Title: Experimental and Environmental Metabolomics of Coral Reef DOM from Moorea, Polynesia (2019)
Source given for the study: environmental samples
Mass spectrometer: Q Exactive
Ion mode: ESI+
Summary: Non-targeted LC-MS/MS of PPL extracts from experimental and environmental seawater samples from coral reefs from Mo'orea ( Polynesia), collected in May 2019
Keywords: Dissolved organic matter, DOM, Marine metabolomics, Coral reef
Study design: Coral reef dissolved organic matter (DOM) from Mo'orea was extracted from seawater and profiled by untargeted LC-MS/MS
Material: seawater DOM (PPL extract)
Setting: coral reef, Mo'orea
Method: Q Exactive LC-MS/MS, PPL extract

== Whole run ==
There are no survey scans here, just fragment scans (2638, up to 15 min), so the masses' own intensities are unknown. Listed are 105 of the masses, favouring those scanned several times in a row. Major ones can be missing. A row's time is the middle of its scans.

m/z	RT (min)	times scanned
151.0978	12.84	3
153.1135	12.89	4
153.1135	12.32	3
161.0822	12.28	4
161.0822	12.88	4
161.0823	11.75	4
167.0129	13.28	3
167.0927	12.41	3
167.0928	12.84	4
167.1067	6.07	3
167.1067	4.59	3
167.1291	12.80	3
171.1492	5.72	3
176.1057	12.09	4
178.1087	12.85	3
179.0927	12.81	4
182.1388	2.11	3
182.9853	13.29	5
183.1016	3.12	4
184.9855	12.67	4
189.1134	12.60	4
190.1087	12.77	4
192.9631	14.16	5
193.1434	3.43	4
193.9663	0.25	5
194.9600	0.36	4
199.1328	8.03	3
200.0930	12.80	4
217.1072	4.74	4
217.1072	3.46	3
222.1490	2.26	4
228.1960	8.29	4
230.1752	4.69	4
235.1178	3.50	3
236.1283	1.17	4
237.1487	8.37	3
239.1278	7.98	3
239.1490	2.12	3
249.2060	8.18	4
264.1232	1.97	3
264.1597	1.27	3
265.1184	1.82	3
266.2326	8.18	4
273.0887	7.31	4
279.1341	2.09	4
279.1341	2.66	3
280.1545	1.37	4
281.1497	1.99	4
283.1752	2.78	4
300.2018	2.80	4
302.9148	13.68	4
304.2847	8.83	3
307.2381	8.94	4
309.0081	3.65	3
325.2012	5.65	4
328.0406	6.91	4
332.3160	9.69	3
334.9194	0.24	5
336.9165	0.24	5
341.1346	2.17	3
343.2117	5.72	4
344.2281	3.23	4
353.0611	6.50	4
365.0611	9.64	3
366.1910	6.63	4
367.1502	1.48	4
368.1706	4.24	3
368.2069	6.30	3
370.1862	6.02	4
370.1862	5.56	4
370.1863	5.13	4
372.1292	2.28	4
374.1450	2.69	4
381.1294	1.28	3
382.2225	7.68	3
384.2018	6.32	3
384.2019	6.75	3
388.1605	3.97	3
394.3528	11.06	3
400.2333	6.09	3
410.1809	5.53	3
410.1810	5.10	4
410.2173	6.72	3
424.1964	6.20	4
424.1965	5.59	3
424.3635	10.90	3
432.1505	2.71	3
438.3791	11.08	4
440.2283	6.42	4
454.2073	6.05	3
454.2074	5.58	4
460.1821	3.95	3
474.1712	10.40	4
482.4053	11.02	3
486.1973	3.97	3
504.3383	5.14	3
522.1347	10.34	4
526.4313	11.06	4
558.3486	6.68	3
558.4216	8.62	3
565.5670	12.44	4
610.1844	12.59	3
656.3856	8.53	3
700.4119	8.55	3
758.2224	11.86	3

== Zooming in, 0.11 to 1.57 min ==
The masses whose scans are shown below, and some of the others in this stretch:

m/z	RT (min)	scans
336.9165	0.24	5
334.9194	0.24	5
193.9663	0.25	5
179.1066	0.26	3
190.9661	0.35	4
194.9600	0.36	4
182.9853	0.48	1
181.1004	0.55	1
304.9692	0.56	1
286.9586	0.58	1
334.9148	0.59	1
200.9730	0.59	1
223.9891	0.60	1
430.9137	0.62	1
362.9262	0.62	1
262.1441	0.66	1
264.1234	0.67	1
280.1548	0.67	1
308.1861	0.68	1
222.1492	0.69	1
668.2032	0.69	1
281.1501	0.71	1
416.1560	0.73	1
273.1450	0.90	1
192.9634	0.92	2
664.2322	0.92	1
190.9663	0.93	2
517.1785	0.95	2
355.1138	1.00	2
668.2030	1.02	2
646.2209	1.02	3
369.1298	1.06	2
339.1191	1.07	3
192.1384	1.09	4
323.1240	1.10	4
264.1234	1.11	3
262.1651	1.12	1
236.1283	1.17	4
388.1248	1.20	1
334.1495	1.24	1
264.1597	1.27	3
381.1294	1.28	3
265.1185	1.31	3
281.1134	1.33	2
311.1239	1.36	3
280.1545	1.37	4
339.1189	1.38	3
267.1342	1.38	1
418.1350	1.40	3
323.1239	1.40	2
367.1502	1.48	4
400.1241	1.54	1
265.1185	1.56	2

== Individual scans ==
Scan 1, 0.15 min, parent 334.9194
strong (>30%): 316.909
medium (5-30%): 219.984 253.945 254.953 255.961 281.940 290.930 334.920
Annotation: Ion C13H7Cl4O2+, likely [M+H]+ of C13H6Cl4O2; structure open. Estimated probability 0.99.
Peak assignments: m/z 219.984 C12H6Cl2+• | m/z 254.953 C12H6Cl3+ loss of CHClO2 | m/z 255.961 C12H7Cl3+• | m/z 281.940 C13H5Cl3O+• | m/z 290.930 C12H7Cl4+ loss of CO2 | m/z 316.909 C13H5Cl4O+ loss of H2O | m/z 334.920 C13H7Cl4O2+ (precursor)

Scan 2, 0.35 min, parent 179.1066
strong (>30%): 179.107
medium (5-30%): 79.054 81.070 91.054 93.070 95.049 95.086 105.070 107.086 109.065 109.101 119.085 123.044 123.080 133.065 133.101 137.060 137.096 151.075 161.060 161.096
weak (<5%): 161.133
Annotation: Ion formula C11H15O2+; adduct and structure open. Estimated probability 1.00.
Peak assignments: m/z 79.054 C6H7+ | m/z 81.070 C6H9+ loss of C5H6O2 | m/z 91.054 C7H7+ loss of C4H8O2 | m/z 93.070 C7H9+ loss of C4H6O2 | m/z 95.049 C6H7O+ loss of C5H8O | m/z 95.086 C7H11+ loss of C4H4O2 | m/z 105.070 C8H9+ loss of C3H6O2 | m/z 107.086 C8H11+ loss of C3H4O2 | m/z 109.065 C7H9O+ loss of C4H6O | m/z 109.101 C8H13+ loss of C3H2O2 | m/z 119.085 C9H11+ loss of C2H4O2 | m/z 123.044 C7H7O2+ loss of C4H8 | m/z 123.080 C8H11O+ loss of C3H4O | m/z 133.065 C9H9O+ loss of C2H6O | m/z 133.101 C10H13+ loss of CH2O2 | m/z 137.060 C8H9O2+ loss of C3H6 | m/z 137.096 C9H13O+ loss of C2H2O | m/z 151.075 C9H11O2+ loss of C2H4 | m/z 161.096 C11H13O+ loss of H2O | m/z 179.107 C11H15O2+ (precursor)

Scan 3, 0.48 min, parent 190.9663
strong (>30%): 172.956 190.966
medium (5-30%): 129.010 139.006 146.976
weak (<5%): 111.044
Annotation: Ion C7H5Cl2O2+, likely [M+H]+ of C7H4Cl2O2; structure open. Estimated probability 0.99.
Peak assignments: m/z 146.976 C6H5Cl2+ loss of CO2 | m/z 172.956 C7H3Cl2O+ loss of H2O | m/z 190.966 C7H5Cl2O2+ (precursor)
Ranked candidates for C7H4Cl2O2 [M+H]+: 2,4-Dichlorobenzoic acid, O=C(O)c1ccc(Cl)cc1Cl 0.30 | 2,6-dichlorobenzoic acid, O=C(O)c1c(Cl)cccc1Cl 0.10 | 2,5-dichlorobenzoic acid, O=C(O)c1cc(Cl)ccc1Cl 0.09 | 3,4-dichlorobenzoic acid, O=C(O)c1ccc(Cl)c(Cl)c1 0.05 | 2,3-dichlorobenzoic acid, O=C(O)c1cccc(Cl)c1Cl 0.05 | something else 0.41

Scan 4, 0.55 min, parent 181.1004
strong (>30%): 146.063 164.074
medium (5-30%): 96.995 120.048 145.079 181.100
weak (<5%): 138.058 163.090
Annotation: Ion C6H17N2O2S+, likely [M+H]+ of C6H16N2O2S; structure open. Estimated probability 0.77.
Peak assignments: m/z 120.048 C4H10NOS+ loss of C2H7NO | m/z 138.058 C4H12NO2S+ loss of C2H5N | m/z 145.079 C6H13N2S+ loss of 2 H2O | m/z 146.063 C6H12NOS+ loss of H2O + NH3 | m/z 163.090 C6H15N2OS+ loss of H2O | m/z 164.074 C6H14NO2S+ loss of NH3 | m/z 181.100 C6H17N2O2S+ (precursor)

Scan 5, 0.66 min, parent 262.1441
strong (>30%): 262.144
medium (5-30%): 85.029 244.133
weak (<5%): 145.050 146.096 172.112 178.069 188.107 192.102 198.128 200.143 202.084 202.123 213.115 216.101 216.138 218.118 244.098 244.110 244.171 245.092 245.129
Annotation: Ion formula C15H20NO3+; adduct and structure open. Estimated probability 0.91.
Peak assignments: m/z 85.029 C4H5O2+ | m/z 146.096 C10H12N+ | m/z 172.112 C12H14N+ loss of C3H6O3 | m/z 188.107 C12H14NO+ loss of C3H6O2 | m/z 192.102 C11H14NO2+ loss of C4H6O | m/z 198.128 C14H16N+ loss of CH2O2 + H2O | m/z 200.143 C14H18N+ loss of CH2O3 | m/z 202.123 C13H16NO+ loss of C2H4O2 | m/z 213.115 C14H15NO+• | m/z 216.101 C13H14NO2+ loss of C2H6O | m/z 216.138 C14H18NO+ loss of CH2O2 | m/z 218.118 C13H16NO2+ loss of C2H4O | m/z 244.110 C15H16O3+• | m/z 244.133 C15H18NO2+ loss of H2O | m/z 262.144 C15H20NO3+ (precursor)

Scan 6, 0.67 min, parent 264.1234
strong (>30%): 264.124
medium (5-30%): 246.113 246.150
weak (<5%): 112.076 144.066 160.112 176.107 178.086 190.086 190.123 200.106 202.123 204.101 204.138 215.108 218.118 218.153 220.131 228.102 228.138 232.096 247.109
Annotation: Ion formula C14H18NO4+; adduct and structure open. Estimated probability 1.00.
Peak assignments: m/z 112.076 C6H10NO+ | m/z 144.066 C6H10NO3+ | m/z 160.112 C11H14N+ | m/z 176.107 C11H14NO+ loss of C3H4O3 | m/z 178.086 C10H12NO2+ loss of C4H6O2 | m/z 190.086 C11H12NO2+ loss of C3H6O2 | m/z 190.123 C12H16NO+ loss of C2H2O3 | m/z 200.106 C13H14NO+ loss of CH2O2 + H2O | m/z 202.123 C13H16NO+ loss of CH2O3 | m/z 204.101 C12H14NO2+ loss of C2H4O2 | m/z 218.118 C13H16NO2+ loss of CH2O2 | m/z 228.102 C14H14NO2+ loss of 2 H2O | m/z 246.113 C14H16NO3+ loss of H2O | m/z 264.124 C14H18NO4+ (precursor)

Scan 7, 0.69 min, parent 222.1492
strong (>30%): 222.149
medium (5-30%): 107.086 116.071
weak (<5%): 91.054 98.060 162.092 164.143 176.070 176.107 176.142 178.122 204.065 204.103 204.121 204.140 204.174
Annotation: Ion formula C13H20NO2+; adduct and structure open. Estimated probability 0.99.
Peak assignments: m/z 91.054 C7H7+ | m/z 98.060 C5H8NO+ | m/z 107.086 C8H11+ | m/z 116.071 C5H10NO2+ | m/z 162.092 C10H12NO+ loss of C3H8O | m/z 164.143 C11H18N+ loss of C2H2O2 | m/z 176.107 C11H14NO+ loss of C2H6O | m/z 178.122 C11H16NO+ loss of C2H4O | m/z 222.149 C13H20NO2+ (precursor)

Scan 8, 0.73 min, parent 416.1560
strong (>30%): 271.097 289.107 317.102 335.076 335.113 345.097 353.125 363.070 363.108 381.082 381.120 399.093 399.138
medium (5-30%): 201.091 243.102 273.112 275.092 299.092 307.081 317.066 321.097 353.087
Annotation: Ion C18H26NO10+, likely [M+NH4]+ of C18H22O10; structure open. Estimated probability 0.99.
Peak assignments: m/z 201.091 C13H13O2+ | m/z 243.102 C15H15O3+ | m/z 271.097 C16H15O4+ | m/z 273.112 C16H17O4+ | m/z 275.092 C15H15O5+ | m/z 289.107 C16H17O5+ | m/z 299.092 C17H15O5+ | m/z 307.081 C15H15O7+ | m/z 317.066 C16H13O7+ | m/z 317.102 C17H17O6+ | m/z 321.097 C16H17O7+ | m/z 335.076 C16H15O8+ | m/z 335.113 C17H19O7+ | m/z 345.097 C18H17O7+ | m/z 353.087 C16H17O9+ | m/z 363.108 C18H19O8+ loss of 2 H2O + NH3

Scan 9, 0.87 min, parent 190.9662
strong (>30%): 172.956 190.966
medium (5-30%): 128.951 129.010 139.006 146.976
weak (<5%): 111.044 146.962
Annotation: Ion C7H5Cl2O2+, likely [M+H]+ of C7H4Cl2O2; structure open. Estimated probability 0.98.
Peak assignments: m/z 146.976 C6H5Cl2+ loss of CO2 | m/z 172.956 C7H3Cl2O+ loss of H2O | m/z 190.966 C7H5Cl2O2+ (precursor)
Ranked candidates for C7H4Cl2O2 [M+H]+: 2,4-Dichlorobenzoic acid, O=C(O)c1ccc(Cl)cc1Cl 0.30 | 2,6-dichlorobenzoic acid, O=C(O)c1c(Cl)cccc1Cl 0.10 | 2,5-dichlorobenzoic acid, O=C(O)c1cc(Cl)ccc1Cl 0.09 | 3,4-dichlorobenzoic acid, O=C(O)c1ccc(Cl)c(Cl)c1 0.05 | 2,3-dichlorobenzoic acid, O=C(O)c1cccc(Cl)c1Cl 0.05 | something else 0.41

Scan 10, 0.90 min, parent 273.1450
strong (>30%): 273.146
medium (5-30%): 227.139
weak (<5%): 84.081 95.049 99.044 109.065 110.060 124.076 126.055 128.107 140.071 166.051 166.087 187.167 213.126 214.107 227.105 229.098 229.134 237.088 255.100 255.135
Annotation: Ion C12H21N2O5+, likely [M+H]+ of C12H20N2O5; structure open. A better scan would help confirm this. Estimated probability 0.84.
Peak assignments: m/z 84.081 C5H10N+ | m/z 95.049 C6H7O+ | m/z 99.044 C5H7O2+ | m/z 109.065 C7H9O+ | m/z 110.060 C6H8NO+ | m/z 124.076 C7H10NO+ | m/z 126.055 C6H8NO2+ | m/z 128.107 C7H14NO+ | m/z 140.071 C7H10NO2+ | m/z 166.087 C9H12NO2+ | m/z 214.107 C10H16NO4+ loss of C2H5NO | m/z 227.139 C11H19N2O3+ loss of CH2O2 | m/z 255.135 C12H19N2O4+ loss of H2O | m/z 273.146 C12H21N2O5+ (precursor)
Ranked candidates for C12H20N2O5 [M+H]+: CCNC1=C(OC)C(=NCC(=O)O)CC(O)(CO)C1 0.11 | something else 0.89

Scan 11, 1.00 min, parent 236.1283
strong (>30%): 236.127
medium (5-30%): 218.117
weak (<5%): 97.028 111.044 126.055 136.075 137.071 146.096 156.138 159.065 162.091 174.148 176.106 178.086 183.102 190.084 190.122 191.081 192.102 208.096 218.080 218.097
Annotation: Ion formula C13H18NO3+; adduct and structure open. Estimated probability 0.97.
Peak assignments: m/z 97.028 C5H5O2+ | m/z 111.044 C6H7O2+ | m/z 126.055 C6H8NO2+ | m/z 136.075 C8H10NO+ | m/z 146.096 C10H12N+ loss of C3H6O3 | m/z 162.091 C10H12NO+ loss of C3H6O2 | m/z 176.106 C11H14NO+ loss of C2H4O2 | m/z 178.086 C10H12NO2+ loss of C3H6O | m/z 183.102 C10H15O3+ loss of C3H3N | m/z 190.122 C12H16NO+ loss of CH2O2 | m/z 192.102 C11H14NO2+ loss of C2H4O | m/z 218.117 C13H16NO2+ loss of H2O | m/z 236.127 C13H18NO3+ (precursor)

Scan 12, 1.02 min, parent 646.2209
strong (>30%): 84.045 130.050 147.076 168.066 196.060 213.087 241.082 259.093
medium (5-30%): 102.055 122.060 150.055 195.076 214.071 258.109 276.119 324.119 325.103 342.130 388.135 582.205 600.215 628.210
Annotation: Ion C25H36N5O15+, likely [M+H]+ of C25H35N5O15; structure open. Estimated probability 0.95.
Peak assignments: m/z 84.045 C4H6NO+ | m/z 102.055 C4H8NO2+ | m/z 122.060 C7H8NO+ | m/z 130.050 C5H8NO3+ | m/z 147.076 C5H11N2O3+ | m/z 150.055 C8H8NO2+ | m/z 168.066 C8H10NO3+ | m/z 195.076 C9H11N2O3+ | m/z 196.060 C9H10NO4+ | m/z 213.087 C9H13N2O4+ | m/z 214.071 C9H12NO5+ | m/z 241.082 C10H13N2O5+ | m/z 258.109 C10H16N3O5+ | m/z 259.093 C10H15N2O6+ | m/z 276.119 C10H18N3O6+ | m/z 324.119 C14H18N3O6+ | m/z 325.103 C14H17N2O7+ | m/z 342.130 C14H20N3O7+ | m/z 388.135 C15H22N3O9+ | m/z 582.205 C24H32N5O12+ loss of CH2O2 + H2O | m/z 600.215 C24H34N5O13+ loss of CH2O2 | m/z 628.210 C25H34N5O14+ loss of H2O

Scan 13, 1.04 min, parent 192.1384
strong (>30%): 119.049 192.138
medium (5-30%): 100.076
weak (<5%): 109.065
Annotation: Ion formula C12H18NO+; adduct and structure open. Estimated probability 1.00. Class: Benzene and substituted derivatives.
Peak assignments: m/z 100.076 C5H10NO+ loss of C7H8 | m/z 119.049 C8H7O+ loss of C4H11N | m/z 192.138 C12H18NO+ (precursor)

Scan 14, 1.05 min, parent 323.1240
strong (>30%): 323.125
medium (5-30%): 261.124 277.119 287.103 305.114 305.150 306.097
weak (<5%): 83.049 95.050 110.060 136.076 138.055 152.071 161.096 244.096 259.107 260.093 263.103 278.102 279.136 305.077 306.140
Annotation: Ion formula C15H19N2O6+; adduct and structure open. Estimated probability 1.00.
Peak assignments: m/z 83.049 C5H7O+ | m/z 95.050 C6H7O+ | m/z 110.060 C6H8NO+ | m/z 136.076 C8H10NO+ | m/z 138.055 C7H8NO2+ | m/z 152.071 C8H10NO2+ | m/z 161.096 C11H13O+ | m/z 244.096 C14H14NO3+ loss of CH5NO3 | m/z 259.107 C14H15N2O3+ loss of CH2O2 + H2O | m/z 260.093 C14H14NO4+ loss of CH5NO2 | m/z 261.124 C14H17N2O3+ loss of CH2O3 | m/z 263.103 C13H15N2O4+ loss of C2H4O2 | m/z 277.119 C14H17N2O4+ loss of CH2O2 | m/z 278.102 C14H16NO5+ loss of CH3NO | m/z 287.103 C15H15N2O4+ loss of 2 H2O | m/z 305.114 C15H17N2O5+ loss of H2O | m/z 306.097 C15H16NO6+ loss of NH3 | m/z 323.125 C15H19N2O6+ (precursor)

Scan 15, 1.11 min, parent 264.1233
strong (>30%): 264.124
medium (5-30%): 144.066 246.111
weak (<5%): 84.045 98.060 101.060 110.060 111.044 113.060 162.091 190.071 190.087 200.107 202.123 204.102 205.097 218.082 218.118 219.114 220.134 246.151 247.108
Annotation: Ion formula C14H18NO4+; adduct and structure open. Estimated probability 1.00.
Peak assignments: m/z 84.045 C4H6NO+ | m/z 98.060 C5H8NO+ | m/z 101.060 C5H9O2+ | m/z 110.060 C6H8NO+ | m/z 111.044 C6H7O2+ | m/z 113.060 C6H9O2+ | m/z 144.066 C6H10NO3+ | m/z 162.091 C10H12NO+ | m/z 190.087 C11H12NO2+ loss of C3H6O2 | m/z 200.107 C13H14NO+ loss of CH2O2 + H2O | m/z 202.123 C13H16NO+ loss of CH2O3 | m/z 204.102 C12H14NO2+ loss of C2H4O2 | m/z 218.082 C12H12NO3+ loss of C2H6O | m/z 218.118 C13H16NO2+ loss of CH2O2 | m/z 220.134 C13H18NO2+ loss of CO2 | m/z 264.124 C14H18NO4+ (precursor)

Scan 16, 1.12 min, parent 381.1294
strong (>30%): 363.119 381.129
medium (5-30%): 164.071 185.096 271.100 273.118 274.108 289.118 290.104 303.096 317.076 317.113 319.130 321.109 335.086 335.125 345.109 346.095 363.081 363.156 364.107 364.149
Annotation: Ion formula C17H21N2O8+; adduct and structure open. Estimated probability 0.91.
Peak assignments: m/z 164.071 C9H10NO2+ | m/z 185.096 C13H13O+ | m/z 274.108 C15H16NO4+ | m/z 289.118 C15H17N2O4+ loss of C2H4O4 | m/z 317.113 C16H17N2O5+ loss of CH2O2 + H2O | m/z 319.130 C16H19N2O5+ loss of CH2O3 | m/z 335.125 C16H19N2O6+ loss of CH2O2 | m/z 345.109 C17H17N2O6+ loss of 2 H2O | m/z 363.119 C17H19N2O7+ loss of H2O | m/z 381.129 C17H21N2O8+ (precursor)

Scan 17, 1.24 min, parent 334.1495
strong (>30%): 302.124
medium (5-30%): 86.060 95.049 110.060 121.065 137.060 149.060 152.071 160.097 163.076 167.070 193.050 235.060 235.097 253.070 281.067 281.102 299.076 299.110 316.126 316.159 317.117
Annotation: Ion formula C14H24NO8+; adduct and structure open. Estimated probability 0.91.
Peak assignments: m/z 95.049 C6H7O+ | m/z 121.065 C8H9O+ | m/z 137.060 C8H9O2+ | m/z 149.060 C9H9O2+ | m/z 152.071 C8H10NO2+ | m/z 160.097 C7H14NO3+ | m/z 163.076 C10H11O2+ | m/z 167.070 C9H11O3+ | m/z 235.060 C12H11O5+ | m/z 235.097 C13H15O4+ | m/z 253.070 C12H13O6+ | m/z 281.102 C14H17O6+ loss of 2 H2O + NH3 | m/z 302.124 C13H20NO7+ loss of CH4O

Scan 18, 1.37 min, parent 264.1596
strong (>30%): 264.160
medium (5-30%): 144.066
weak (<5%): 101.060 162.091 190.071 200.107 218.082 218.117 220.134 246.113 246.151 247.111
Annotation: Ion formula C15H22NO3+; adduct and structure open. Estimated probability 0.94.
Peak assignments: m/z 101.060 C5H9O2+ | m/z 144.066 C6H10NO3+ | m/z 162.091 C10H12NO+ | m/z 200.107 C13H14NO+ | m/z 218.117 C13H16NO2+ loss of C2H6O | m/z 220.134 C13H18NO2+ loss of C2H4O | m/z 264.160 C15H22NO3+ (precursor)

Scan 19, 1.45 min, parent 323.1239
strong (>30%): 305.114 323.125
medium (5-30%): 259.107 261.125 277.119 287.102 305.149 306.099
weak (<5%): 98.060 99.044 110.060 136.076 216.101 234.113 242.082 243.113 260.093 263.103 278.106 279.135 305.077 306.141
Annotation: Ion formula C15H19N2O6+; adduct and structure open. Estimated probability 0.99.
Peak assignments: m/z 98.060 C5H8NO+ | m/z 99.044 C5H7O2+ | m/z 110.060 C6H8NO+ | m/z 136.076 C8H10NO+ | m/z 216.101 C13H14NO2+ | m/z 234.113 C13H16NO3+ loss of C2H3NO3 | m/z 242.082 C14H12NO3+ | m/z 243.113 C14H15N2O2+ loss of CH4O4 | m/z 259.107 C14H15N2O3+ loss of CH2O2 + H2O | m/z 260.093 C14H14NO4+ loss of CH5NO2 | m/z 263.103 C13H15N2O4+ loss of C2H4O2 | m/z 277.119 C14H17N2O4+ loss of CH2O2 | m/z 279.135 C14H19N2O4+ loss of CO2 | m/z 287.102 C15H15N2O4+ loss of 2 H2O | m/z 305.114 C15H17N2O5+ loss of H2O | m/z 323.125 C15H19N2O6+ (precursor)

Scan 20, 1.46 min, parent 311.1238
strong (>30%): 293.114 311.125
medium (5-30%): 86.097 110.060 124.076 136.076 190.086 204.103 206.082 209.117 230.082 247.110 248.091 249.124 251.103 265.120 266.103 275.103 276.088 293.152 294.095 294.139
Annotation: Ion C14H19N2O6+, likely [M+H]+ of C14H18N2O6; structure open. Estimated probability 0.86.
Peak assignments: m/z 86.097 C5H12N+ | m/z 110.060 C6H8NO+ | m/z 124.076 C7H10NO+ | m/z 136.076 C8H10NO+ | m/z 190.086 C11H12NO2+ | m/z 204.103 C12H14NO2+ | m/z 206.082 C11H12NO3+ | m/z 209.117 C12H17O3+ | m/z 230.082 C13H12NO3+ | m/z 249.124 C13H17N2O3+ loss of CH2O3 | m/z 251.103 C12H15N2O4+ loss of C2H4O2 | m/z 266.103 C13H16NO5+ loss of CH3NO | m/z 275.103 C14H15N2O4+ loss of 2 H2O | m/z 276.088 C14H14NO5+ loss of H2O + NH3 | m/z 293.114 C14H17N2O5+ loss of H2O | m/z 311.125 C14H19N2O6+ (precursor)

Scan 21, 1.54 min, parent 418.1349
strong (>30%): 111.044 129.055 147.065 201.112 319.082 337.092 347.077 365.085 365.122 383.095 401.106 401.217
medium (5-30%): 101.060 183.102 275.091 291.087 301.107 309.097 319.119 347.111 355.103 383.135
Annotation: Ion C17H24NO11+, likely [M+NH4]+ of C17H20O11; structure open. Estimated probability 0.89.
Peak assignments: m/z 101.060 C5H9O2+ | m/z 111.044 C6H7O2+ | m/z 129.055 C6H9O3+ | m/z 147.065 C6H11O4+ | m/z 183.102 C10H15O3+ | m/z 201.112 C10H17O4+ | m/z 275.091 C15H15O5+ | m/z 291.087 C15H15O6+ | m/z 309.097 C15H17O7+ | m/z 319.082 C16H15O7+ | m/z 337.092 C16H17O8+ | m/z 347.077 C17H15O8+ | m/z 355.103 C16H19O9+ loss of CH5NO2

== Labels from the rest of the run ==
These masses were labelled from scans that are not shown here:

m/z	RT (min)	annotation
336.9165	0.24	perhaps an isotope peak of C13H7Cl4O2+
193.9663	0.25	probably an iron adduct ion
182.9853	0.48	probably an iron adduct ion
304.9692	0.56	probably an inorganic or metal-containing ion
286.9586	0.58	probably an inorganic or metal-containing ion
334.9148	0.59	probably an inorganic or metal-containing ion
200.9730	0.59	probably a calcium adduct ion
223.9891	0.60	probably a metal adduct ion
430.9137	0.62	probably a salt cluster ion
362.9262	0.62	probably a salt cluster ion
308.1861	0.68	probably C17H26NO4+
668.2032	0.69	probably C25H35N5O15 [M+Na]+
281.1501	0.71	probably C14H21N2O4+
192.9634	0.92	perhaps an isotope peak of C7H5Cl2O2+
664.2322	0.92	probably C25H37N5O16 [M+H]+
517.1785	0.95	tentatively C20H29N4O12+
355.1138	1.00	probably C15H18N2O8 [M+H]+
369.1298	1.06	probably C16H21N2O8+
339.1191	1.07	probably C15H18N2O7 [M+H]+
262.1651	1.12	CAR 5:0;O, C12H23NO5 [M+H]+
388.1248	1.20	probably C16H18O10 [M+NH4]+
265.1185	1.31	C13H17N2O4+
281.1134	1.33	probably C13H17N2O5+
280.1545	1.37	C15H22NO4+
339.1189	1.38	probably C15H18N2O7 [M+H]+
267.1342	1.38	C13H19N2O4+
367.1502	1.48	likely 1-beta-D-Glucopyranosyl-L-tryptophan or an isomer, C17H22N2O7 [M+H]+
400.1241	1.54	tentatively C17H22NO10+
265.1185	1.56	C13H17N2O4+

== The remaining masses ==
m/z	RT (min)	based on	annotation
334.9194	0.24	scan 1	probably C13H6Cl4O2 [M+H]+
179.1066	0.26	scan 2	C11H15O2+
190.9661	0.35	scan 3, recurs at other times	probably C7H4Cl2O2 [M+H]+ (perhaps background, or a peak's tail)
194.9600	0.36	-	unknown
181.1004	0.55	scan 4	probably C6H16N2O2S [M+H]+
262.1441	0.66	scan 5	C15H20NO3+
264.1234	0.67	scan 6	C14H18NO4+
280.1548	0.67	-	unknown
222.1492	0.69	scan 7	C13H20NO2+
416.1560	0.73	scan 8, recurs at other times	probably C18H22O10 [M+NH4]+ (perhaps background, or a peak's tail)
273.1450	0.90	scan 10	probably C12H20N2O5 [M+H]+
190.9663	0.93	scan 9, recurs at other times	probably C7H4Cl2O2 [M+H]+ (perhaps background, or a peak's tail)
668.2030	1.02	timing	probably [M+Na]+ of the molecule that gives 646.2209 (C25H35N5O15)
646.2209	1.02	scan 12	probably C25H35N5O15 [M+H]+
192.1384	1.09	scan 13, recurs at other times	C12H18NO+ (perhaps background, or a peak's tail)
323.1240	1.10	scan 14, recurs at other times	C15H19N2O6+ (perhaps background, or a peak's tail)
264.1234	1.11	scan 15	C14H18NO4+
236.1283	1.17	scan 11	C13H18NO3+
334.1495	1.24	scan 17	C14H24NO8+
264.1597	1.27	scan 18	C15H22NO3+
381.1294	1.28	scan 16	C17H21N2O8+
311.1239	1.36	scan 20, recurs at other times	probably C14H18N2O6 [M+H]+ (perhaps background, or a peak's tail)
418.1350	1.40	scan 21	probably C17H20O11 [M+NH4]+
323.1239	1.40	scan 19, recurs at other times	C15H19N2O6+ (perhaps background, or a peak's tail)

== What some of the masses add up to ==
- At 1.02 min, 2 masses probably come from one molecule, C25H35N5O15: 646.2209 [M+H]+ and 668.2030 [M+Na]+.